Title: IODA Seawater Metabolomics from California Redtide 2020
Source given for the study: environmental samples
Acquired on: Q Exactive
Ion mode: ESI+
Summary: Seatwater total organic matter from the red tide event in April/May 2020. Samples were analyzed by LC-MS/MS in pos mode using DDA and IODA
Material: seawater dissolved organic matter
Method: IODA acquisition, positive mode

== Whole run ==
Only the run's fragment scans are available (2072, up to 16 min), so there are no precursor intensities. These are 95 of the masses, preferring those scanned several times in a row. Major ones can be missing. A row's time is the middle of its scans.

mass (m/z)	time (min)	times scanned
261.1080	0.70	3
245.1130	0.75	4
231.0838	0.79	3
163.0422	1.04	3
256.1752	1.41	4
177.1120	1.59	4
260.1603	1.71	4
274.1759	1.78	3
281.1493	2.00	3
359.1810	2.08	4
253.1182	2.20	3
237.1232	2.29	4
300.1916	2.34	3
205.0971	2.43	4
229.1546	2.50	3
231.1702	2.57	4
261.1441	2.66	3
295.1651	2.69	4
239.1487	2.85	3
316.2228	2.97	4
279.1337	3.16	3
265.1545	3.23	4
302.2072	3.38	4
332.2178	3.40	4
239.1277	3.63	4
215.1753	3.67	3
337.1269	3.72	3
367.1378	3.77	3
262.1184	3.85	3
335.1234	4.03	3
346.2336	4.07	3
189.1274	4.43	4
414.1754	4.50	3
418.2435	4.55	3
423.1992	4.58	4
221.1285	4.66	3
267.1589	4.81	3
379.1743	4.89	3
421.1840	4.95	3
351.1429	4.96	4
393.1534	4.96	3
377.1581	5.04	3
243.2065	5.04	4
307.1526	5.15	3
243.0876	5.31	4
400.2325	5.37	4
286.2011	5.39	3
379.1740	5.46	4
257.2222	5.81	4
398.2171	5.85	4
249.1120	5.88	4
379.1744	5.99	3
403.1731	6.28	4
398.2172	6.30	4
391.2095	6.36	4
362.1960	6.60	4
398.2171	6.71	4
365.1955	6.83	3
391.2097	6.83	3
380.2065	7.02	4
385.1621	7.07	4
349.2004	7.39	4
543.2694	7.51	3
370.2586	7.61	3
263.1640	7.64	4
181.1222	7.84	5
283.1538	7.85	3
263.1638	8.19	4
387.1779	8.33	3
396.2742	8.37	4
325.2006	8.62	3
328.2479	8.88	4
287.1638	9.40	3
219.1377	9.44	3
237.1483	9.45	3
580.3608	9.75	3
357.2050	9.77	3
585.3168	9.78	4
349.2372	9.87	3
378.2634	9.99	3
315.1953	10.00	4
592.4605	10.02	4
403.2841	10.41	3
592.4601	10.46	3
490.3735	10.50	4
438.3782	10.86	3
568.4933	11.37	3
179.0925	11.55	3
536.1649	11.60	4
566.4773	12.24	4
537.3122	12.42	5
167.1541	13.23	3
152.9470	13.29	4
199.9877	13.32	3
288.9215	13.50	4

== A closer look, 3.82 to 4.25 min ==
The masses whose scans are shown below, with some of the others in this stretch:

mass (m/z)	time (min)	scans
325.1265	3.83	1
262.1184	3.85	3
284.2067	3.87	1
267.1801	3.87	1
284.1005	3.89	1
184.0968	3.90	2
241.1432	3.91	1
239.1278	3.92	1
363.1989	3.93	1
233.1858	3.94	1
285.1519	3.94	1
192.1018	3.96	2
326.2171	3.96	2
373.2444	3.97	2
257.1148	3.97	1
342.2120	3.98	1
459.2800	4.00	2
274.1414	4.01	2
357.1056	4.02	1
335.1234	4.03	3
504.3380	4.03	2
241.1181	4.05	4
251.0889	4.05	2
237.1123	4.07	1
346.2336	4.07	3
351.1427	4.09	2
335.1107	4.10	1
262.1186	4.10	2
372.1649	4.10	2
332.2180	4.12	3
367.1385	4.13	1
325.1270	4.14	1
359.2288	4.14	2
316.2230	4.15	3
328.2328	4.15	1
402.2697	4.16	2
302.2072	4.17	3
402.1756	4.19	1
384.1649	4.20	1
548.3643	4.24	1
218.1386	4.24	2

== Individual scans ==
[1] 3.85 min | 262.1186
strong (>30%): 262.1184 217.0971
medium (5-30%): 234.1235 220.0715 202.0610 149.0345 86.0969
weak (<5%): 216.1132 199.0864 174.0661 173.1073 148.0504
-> Imazapyr, C13H15N3O3, [M+H]+, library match (level 2). SMILES CC(C)C1(C)N=C(c2ncccc2C(=O)O)NC1=O.
Peak formulas, by exact mass: 262.1184 C13H16N3O3+ (precursor); 234.1235 C12H16N3O2+; 220.0715 C10H10N3O3+; 217.0971 C12H13N2O2+; 216.1132 C12H14N3O+; 202.0610 C10H8N3O2+; 199.0864 C12H11N2O+; 174.0661 C9H8N3O+; 173.1073 C11H13N2+; 149.0345 C7H5N2O2+; 148.0504 C7H6N3O+; 86.0969 C5H12N+

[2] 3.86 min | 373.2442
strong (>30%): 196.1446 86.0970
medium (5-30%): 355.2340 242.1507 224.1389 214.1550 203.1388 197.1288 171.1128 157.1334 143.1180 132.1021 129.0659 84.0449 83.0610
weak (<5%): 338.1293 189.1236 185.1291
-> C17H33N4O5+; most likely C17H32N4O5 as [M+H]+. No structure assigned.
Chance of each structure for C17H32N4O5 [M+H]+: Gln-Ile-Leu, CCC(C)C(NC(=O)C(N)CCC(N)=O)C(=O)NC(CC(C)C)C(=O)O, p=0.08; Gln-Leu-Ile, CCC(C)C(NC(=O)C(CC(C)C)NC(=O)C(N)CCC(N)=O)C(=O)O, p=0.05; Gln-Leu-Leu, CC(C)CC(NC(=O)C(CC(C)C)NC(=O)C(N)CCC(N)=O)C(=O)O, p=0.05; other, p=0.82
Peak formulas, by exact mass: 355.2340 C17H31N4O4+; 242.1507 C11H20N3O3+; 224.1389 C11H18N3O2+; 214.1550 C10H20N3O2+; 203.1388 C9H19N2O3+; 197.1288 C10H17N2O2+; 196.1446 C10H18N3O+; 189.1236 C8H17N2O3+; 185.1291 C9H17N2O2+; 171.1128 C8H15N2O2+; 157.1334 C8H17N2O+; 143.1180 C7H15N2O+; 132.1021 C6H14NO2+; 129.0659 C5H9N2O2+; 86.0970 C5H12N+; 84.0449 C4H6NO+; 83.0610 C4H7N2+

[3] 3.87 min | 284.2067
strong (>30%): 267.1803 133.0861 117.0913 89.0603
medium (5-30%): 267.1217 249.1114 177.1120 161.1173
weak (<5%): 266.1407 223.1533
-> [M+NH4]+ of C12H26O6; a weak lead is 3,6,9,12,15-Pentaoxaheptadecan-1-ol, CCOCCOCCOCCOCCOCCO or something close to it. Likely class: Organooxygen compounds.
Chance of each structure for C12H26O6 [M+NH4]+: 3,6,9,12,15-Pentaoxaheptadecan-1-ol, CCOCCOCCOCCOCCOCCO, p=0.34; other, p=0.66
Peak formulas, by exact mass: 267.1803 C12H27O6+; 223.1533 C10H23O5+; 117.0913 C6H13O2+; 89.0603 C4H9O2+

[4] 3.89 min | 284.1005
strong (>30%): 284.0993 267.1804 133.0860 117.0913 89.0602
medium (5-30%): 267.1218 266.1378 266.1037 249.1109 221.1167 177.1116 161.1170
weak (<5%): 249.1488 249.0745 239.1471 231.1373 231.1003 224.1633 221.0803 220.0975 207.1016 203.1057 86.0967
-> Comes out with scan 1, and together they fit one molecule, C13H15N3O3, as [M+H]+ there and [M+Na]+ here. That would make the ion C13H15N3NaO3+.

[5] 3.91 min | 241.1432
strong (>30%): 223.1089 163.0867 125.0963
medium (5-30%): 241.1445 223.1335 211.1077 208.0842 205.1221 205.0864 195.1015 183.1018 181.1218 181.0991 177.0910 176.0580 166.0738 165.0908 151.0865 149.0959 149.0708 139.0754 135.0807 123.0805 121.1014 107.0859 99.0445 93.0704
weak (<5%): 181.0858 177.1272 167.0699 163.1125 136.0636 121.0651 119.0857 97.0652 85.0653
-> The ion is C13H21O4+. This scan alone may not settle the call. Some main peaks are unassigned, so the spectrum may be mixed.

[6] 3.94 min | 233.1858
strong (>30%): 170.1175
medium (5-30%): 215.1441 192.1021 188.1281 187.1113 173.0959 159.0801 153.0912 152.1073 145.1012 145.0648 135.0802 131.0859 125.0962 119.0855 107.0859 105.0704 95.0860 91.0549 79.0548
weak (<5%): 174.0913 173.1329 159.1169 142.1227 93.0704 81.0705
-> C11H25N2O3+; most likely C11H21NO3 as [M+NH4]+. No structure assigned.
Chance of each structure for C11H21NO3 [M+NH4]+: ethyl 9-amino-9-oxononanoate, CCOC(=O)CCCCCCCC(N)=O, p=0.11; other, p=0.89
Peak formulas, by exact mass: 188.1281 C9H18NO3+; 170.1175 C9H16NO2+; 152.1073 C9H14NO+; 142.1227 C8H16NO+; 125.0962 C8H13O+; 119.0855 C9H11+; 107.0859 C8H11+; 105.0704 C8H9+; 95.0860 C7H11+; 93.0704 C7H9+; 91.0549 C7H7+; 81.0705 C6H9+; 79.0548 C6H7+

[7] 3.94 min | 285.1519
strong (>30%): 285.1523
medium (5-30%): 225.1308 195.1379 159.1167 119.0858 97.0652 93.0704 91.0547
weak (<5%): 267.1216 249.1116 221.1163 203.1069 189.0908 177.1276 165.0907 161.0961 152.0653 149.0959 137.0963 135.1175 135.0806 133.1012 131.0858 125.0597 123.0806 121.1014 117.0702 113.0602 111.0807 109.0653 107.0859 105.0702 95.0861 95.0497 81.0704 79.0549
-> Best ion formula, uncertain: C15H25O3S+.
Peak formulas, by exact mass: 285.1523 C15H25O3S+ (precursor); 225.1308 C13H21OS+; 203.1069 C13H15O2+; 195.1379 C12H19O2+; 189.0908 C12H13O2+; 177.1276 C12H17O+; 165.0907 C10H13O2+; 161.0961 C11H13O+; 159.1167 C12H15+; 152.0653 C9H12S+•; 149.0959 C10H13O+; 137.0963 C9H13O+; 135.1175 C10H15+; 125.0597 C7H9O2+; 119.0858 C9H11+; 117.0702 C9H9+; 113.0602 C6H9O2+; 111.0807 C7H11O+; 109.0653 C7H9O+; 107.0859 C8H11+; 105.0702 C8H9+; 97.0652 C6H9O+; 95.0861 C7H11+; 95.0497 C6H7O+; 93.0704 C7H9+; 91.0547 C7H7+; 81.0704 C6H9+; 79.0549 C6H7+

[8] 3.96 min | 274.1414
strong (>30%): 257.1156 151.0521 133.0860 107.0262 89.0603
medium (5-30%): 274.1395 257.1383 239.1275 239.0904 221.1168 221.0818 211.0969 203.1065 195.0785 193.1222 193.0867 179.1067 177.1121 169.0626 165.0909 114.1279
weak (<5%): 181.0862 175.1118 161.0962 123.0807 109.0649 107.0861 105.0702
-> Likely 2-[2-[2-[2-(2-chloroethoxy)ethoxy]ethoxy]ethoxy]ethanol, OCCOCCOCCOCCOCCCl (C10H21ClO5, [M+NH4]+). Likely class: Organooxygen compounds.
Chance of each structure for C10H21ClO5 [M+NH4]+: 2-[2-[2-[2-(2-chloroethoxy)ethoxy]ethoxy]ethoxy]ethanol, OCCOCCOCCOCCOCCCl, p=0.71; other, p=0.29
Peak formulas, by exact mass: 274.1395 C10H25ClNO5+ (precursor); 257.1156 C10H22ClO5+; 195.0785 C8H16ClO3+ (*CCOCCOCCOCCCl); 177.1121 C8H17O4+ (*CCOCCOCCOCCO); 169.0626 C6H14ClO3+ (*OCCOCCOCCCl); 109.0649 C7H9O+; 107.0861 C8H11+; 107.0262 C4H8ClO+ (*CCOCCCl); 105.0702 C8H9+; 89.0603 C4H9O2+ (*CCOCCO)

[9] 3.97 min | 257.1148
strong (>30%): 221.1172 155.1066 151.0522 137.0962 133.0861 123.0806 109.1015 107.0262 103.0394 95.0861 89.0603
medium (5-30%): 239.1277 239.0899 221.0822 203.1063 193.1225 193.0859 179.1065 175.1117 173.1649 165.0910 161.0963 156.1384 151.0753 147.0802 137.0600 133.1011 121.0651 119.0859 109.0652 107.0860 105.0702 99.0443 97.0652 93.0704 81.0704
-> Comes out with scan 8, and the two masses fit one molecule, C10H21ClO5, as [M+NH4]+ there and [M+H]+ here. Going by this scan only: Fragments with one fitting formula: 155.1066 C9H15O2+, 137.0962 C9H13O+, 137.0600 C8H9O2+, 121.0651 C8H9O+, 119.0859 C9H11+, 109.1015 C8H13+, 109.0652 C7H9O+, 107.0860 C8H11+, 105.0702 C8H9+, 103.0394 C4H7O3+, 99.0443 C5H7O2+, 97.0652 C6H9O+, 95.0861 C7H11+, 93.0704 C7H9+, 89.0603 C4H9O2+, 81.0704 C6H9+.

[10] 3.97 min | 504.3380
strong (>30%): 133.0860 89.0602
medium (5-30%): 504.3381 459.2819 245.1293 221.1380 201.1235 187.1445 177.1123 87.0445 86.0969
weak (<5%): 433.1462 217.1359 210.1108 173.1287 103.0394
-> [M+NH4]+ of C22H46O11; best candidate, uncertain: CCOCCOCCOCCOCCOCCOCCOCCOCCOCCOCCO. Likely class: Organooxygen compounds.
Chance of each structure for C22H46O11 [M+NH4]+: CCOCCOCCOCCOCCOCCOCCOCCOCCOCCOCCO, p=0.60; OCCOCCOCCOCCOCCCCOCCOCCOCCOCCOCCO, p=0.03; other, p=0.37
Peak formulas, by exact mass: 504.3381 C22H50NO11+ (precursor); 459.2819 C20H43O11+; 221.1380 C10H21O5+; 177.1123 C8H17O4+; 103.0394 C4H7O3+; 89.0602 C4H9O2+; 87.0445 C4H7O2+

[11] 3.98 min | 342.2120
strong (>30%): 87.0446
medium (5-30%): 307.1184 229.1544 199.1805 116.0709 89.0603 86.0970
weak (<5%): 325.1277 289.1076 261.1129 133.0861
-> Best ion formula, uncertain: C14H32NO8+. This spectrum alone may not be enough to confirm it.
Peak formulas, by exact mass: 89.0603 C4H9O2+; 87.0446 C4H7O2+

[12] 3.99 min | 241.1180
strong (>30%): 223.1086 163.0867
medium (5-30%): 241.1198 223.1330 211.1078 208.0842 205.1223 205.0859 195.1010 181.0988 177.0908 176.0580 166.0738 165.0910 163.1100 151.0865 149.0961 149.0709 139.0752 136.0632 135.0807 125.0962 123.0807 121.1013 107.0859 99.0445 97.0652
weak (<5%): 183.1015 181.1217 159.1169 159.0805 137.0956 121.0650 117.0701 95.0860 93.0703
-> C11H17N2O4+; most likely C11H16N2O4 as [M+H]+. No structure assigned.
Peak formulas, by exact mass: 241.1198 C11H17N2O4+ (precursor); 223.1086 C11H15N2O3+; 211.1078 C10H15N2O3+; 208.0842 C10H12N2O3+•; 183.1015 C10H15O3+; 163.0867 C9H11N2O+; 151.0865 C8H11N2O+; 149.0961 C10H13O+; 149.0709 C8H9N2O+; 139.0752 C8H11O2+; 137.0956 C9H13O+; 125.0962 C8H13O+; 121.0650 C8H9O+; 117.0701 C9H9+; 107.0859 C8H11+; 99.0445 C5H7O2+; 97.0652 C6H9O+; 95.0860 C7H11+; 93.0703 C7H9+

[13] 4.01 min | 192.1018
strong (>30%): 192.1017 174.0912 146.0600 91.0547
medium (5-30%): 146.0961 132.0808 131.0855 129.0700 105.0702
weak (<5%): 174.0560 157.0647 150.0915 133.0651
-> The ion is C11H14NO2+.
Peak formulas, by exact mass: 192.1017 C11H14NO2+ (precursor); 174.0912 C11H12NO+; 157.0647 C11H9O+; 150.0915 C9H12NO+; 146.0961 C10H12N+; 146.0600 C9H8NO+; 133.0651 C9H9O+; 132.0808 C9H10N+; 129.0700 C10H9+; 105.0702 C8H9+; 91.0547 C7H7+

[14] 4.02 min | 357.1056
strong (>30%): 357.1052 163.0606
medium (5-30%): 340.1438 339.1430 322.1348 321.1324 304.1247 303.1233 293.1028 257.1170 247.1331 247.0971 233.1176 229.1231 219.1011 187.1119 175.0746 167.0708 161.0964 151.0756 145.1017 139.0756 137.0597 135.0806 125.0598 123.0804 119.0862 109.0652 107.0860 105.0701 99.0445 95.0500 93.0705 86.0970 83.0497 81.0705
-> Best ion formula, uncertain: C16H18N2NaO6+. This ion alone may not settle the call.
Peak formulas, by exact mass: 357.1052 C16H18N2NaO6+ (precursor); 293.1028 C15H17O6+; 247.0971 C14H15O4+; 233.1176 C14H17O3+; 229.1231 C15H17O2+; 219.1011 C13H15O3+; 187.1119 C13H15O+; 175.0746 C11H11O2+; 167.0708 C9H11O3+; 163.0606 C6H11O5+; 161.0964 C11H13O+; 151.0756 C9H11O2+; 139.0756 C8H11O2+; 137.0597 C8H9O2+; 125.0598 C7H9O2+; 119.0862 C9H11+; 109.0652 C7H9O+; 107.0860 C8H11+; 105.0701 C8H9+; 99.0445 C5H7O2+; 95.0500 C6H7O+; 93.0705 C7H9+; 86.0970 C5H12N+; 83.0497 C5H7O+; 81.0705 C6H9+

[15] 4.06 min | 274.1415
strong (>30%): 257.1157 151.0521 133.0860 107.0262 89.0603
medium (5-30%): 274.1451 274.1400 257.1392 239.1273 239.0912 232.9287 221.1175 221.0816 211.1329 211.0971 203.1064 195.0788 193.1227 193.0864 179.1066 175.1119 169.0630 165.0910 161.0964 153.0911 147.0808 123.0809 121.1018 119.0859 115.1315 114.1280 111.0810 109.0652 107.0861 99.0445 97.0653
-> The ion is C10H25ClNO5+. Likely class: Organooxygen compounds.
Peak formulas, by exact mass: 274.1451 C10H25ClNO5+ (precursor); 274.1400 C10H25ClNO5+ (precursor); 257.1157 C10H22ClO5+; 195.0788 C8H16ClO3+; 169.0630 C6H14ClO3+; 119.0859 C9H11+; 111.0810 C7H11O+; 109.0652 C7H9O+; 107.0861 C8H11+; 107.0262 C4H8ClO+; 99.0445 C5H7O2+; 97.0653 C6H9O+; 89.0603 C4H9O2+

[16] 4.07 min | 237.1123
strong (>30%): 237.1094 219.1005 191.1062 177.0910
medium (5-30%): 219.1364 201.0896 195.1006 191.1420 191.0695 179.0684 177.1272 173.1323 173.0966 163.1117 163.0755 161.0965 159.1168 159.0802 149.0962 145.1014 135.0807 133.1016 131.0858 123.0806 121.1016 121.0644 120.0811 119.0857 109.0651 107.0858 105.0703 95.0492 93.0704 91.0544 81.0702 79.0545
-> Losses from the precursor: CH2O2 to 191.1062, C2H4O2 to 177.0910, CH2O2 + H2O to 173.0966, C2H2O3 to 163.1117. Fragments with one fitting formula: 163.1117 C11H15O+, 159.1168 C12H15+, 149.0962 C10H13O+, 120.0811 C8H10N+, 119.0857 C9H11+, 109.0651 C7H9O+, 107.0858 C8H11+, 105.0703 C8H9+, 95.0492 C6H7O+, 93.0704 C7H9+, 91.0544 C7H7+, 81.0702 C6H9+, 79.0545 C6H7+.

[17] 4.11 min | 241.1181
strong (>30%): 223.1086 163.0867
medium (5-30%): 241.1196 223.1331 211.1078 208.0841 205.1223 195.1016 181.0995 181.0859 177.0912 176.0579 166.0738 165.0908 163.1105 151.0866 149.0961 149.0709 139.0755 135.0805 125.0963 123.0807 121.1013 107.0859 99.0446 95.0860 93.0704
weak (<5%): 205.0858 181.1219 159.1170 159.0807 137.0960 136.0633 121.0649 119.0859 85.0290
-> C11H17N2O4+; most likely C11H16N2O4 as [M+H]+. No structure assigned.
Peak formulas, by exact mass: 241.1196 C11H17N2O4+ (precursor); 223.1086 C11H15N2O3+; 211.1078 C10H15N2O3+; 208.0841 C10H12N2O3+•; 181.0859 C10H13O3+; 163.0867 C9H11N2O+; 151.0866 C8H11N2O+; 149.0961 C10H13O+; 149.0709 C8H9N2O+; 139.0755 C8H11O2+; 137.0960 C9H13O+; 125.0963 C8H13O+; 121.0649 C8H9O+; 119.0859 C9H11+; 107.0859 C8H11+; 99.0446 C5H7O2+; 95.0860 C7H11+; 93.0704 C7H9+; 85.0290 C4H5O2+

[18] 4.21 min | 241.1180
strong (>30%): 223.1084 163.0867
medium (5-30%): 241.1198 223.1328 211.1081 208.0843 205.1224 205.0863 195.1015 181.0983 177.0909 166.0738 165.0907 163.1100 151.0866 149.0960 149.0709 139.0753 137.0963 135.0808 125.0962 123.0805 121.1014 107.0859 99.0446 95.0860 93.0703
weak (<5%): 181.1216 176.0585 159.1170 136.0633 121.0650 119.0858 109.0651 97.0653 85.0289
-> C11H17N2O4+; most likely C11H16N2O4 as [M+H]+. No structure assigned.
Peak formulas, by exact mass: 241.1198 C11H17N2O4+ (precursor); 223.1084 C11H15N2O3+; 211.1081 C10H15N2O3+; 208.0843 C10H12N2O3+•; 181.0983 C9H13N2O2+; 163.0867 C9H11N2O+; 151.0866 C8H11N2O+; 149.0960 C10H13O+; 149.0709 C8H9N2O+; 139.0753 C8H11O2+; 137.0963 C9H13O+; 125.0962 C8H13O+; 121.0650 C8H9O+; 119.0858 C9H11+; 109.0651 C7H9O+; 107.0859 C8H11+; 99.0446 C5H7O2+; 97.0653 C6H9O+; 95.0860 C7H11+; 93.0703 C7H9+; 85.0289 C4H5O2+

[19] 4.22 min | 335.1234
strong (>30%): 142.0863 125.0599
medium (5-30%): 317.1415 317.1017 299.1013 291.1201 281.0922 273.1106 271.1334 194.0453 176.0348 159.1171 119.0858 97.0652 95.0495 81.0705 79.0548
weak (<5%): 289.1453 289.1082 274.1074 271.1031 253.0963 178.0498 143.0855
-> Best ion formula, uncertain: C16H19N2O6+.
Peak formulas, by exact mass: 281.0922 C16H13N2O3+; 274.1074 C15H16NO4+; 194.0453 C9H8NO4+; 178.0498 C9H8NO3+; 176.0348 C9H6NO3+; 159.1171 C12H15+; 143.0855 C11H11+; 142.0863 C7H12NO2+; 125.0599 C7H9O2+; 119.0858 C9H11+; 97.0652 C6H9O+; 95.0495 C6H7O+; 81.0705 C6H9+; 79.0548 C6H7+

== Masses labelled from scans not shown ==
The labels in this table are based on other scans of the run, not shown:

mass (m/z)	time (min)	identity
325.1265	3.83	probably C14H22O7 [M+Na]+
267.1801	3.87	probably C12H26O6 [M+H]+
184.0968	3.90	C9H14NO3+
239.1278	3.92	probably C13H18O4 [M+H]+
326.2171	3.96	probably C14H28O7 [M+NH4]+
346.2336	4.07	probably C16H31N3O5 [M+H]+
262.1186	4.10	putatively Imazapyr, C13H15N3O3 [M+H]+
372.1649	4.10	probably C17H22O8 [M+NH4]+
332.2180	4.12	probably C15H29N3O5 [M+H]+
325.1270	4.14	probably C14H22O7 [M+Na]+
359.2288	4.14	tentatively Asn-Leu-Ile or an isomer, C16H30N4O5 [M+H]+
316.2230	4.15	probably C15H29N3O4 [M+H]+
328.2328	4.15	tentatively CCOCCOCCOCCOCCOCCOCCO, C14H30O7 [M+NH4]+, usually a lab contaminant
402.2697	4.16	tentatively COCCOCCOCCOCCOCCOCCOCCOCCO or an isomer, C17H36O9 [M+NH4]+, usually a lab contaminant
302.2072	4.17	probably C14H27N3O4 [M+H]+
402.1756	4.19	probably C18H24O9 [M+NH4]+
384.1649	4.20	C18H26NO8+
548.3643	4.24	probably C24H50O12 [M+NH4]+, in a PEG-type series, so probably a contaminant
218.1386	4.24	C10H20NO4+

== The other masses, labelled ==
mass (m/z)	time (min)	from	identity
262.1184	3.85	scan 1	putatively Imazapyr, C13H15N3O3 [M+H]+
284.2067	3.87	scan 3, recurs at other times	tentatively 3,6,9,12,15-Pentaoxaheptadecan-1-ol or an isomer, C12H26O6 [M+NH4]+, usually a lab contaminant (perhaps background, or a peak's tail)
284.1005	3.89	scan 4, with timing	probably [M+Na]+ of the molecule that gives 262.1184 (putatively Imazapyr)
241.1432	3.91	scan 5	probably C13H21O4+ (the spectrum may be mixed)
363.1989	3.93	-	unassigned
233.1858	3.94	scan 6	probably C11H21NO3 [M+NH4]+
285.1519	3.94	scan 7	tentatively C15H25O3S+
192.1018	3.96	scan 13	C11H14NO2+
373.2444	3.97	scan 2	probably C17H32N4O5 [M+H]+
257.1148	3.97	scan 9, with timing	probably [M+H]+ of the molecule that gives 274.1414 (C10H21ClO5), usually a lab contaminant
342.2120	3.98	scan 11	tentatively C14H32NO8+
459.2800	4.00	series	likely a PEG-type polymer or detergent, in a series 44.026 Da apart in neutral mass
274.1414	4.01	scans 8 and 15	likely 2-[2-[2-[2-(2-chloroethoxy)ethoxy]ethoxy]ethoxy]ethanol, C10H21ClO5 [M+NH4]+, usually a lab contaminant
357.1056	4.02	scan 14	tentatively C16H18N2NaO6+
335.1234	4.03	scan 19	tentatively C16H19N2O6+
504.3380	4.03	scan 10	tentatively CCOCCOCCOCCOCCOCCOCCOCCOCCOCCOCCO, C22H46O11 [M+NH4]+, usually a lab contaminant
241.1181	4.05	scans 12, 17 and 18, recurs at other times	probably C11H16N2O4 [M+H]+ (perhaps background, or a peak's tail)
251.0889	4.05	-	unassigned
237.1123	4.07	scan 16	unassigned
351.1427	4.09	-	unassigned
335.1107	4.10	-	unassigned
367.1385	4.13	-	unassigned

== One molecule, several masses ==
- At 3.85 min, 2 masses probably come from one molecule, putatively Imazapyr (C13H15N3O3): 262.1184 [M+H]+ and 284.1005 [M+Na]+.
- At 4.01 min, 2 masses probably come from one molecule, likely 2-[2-[2-[2-(2-chloroethoxy)ethoxy]ethoxy]ethoxy]ethanol (C10H21ClO5), usually a lab contaminant: 274.1414 [M+NH4]+ and 257.1148 [M+H]+.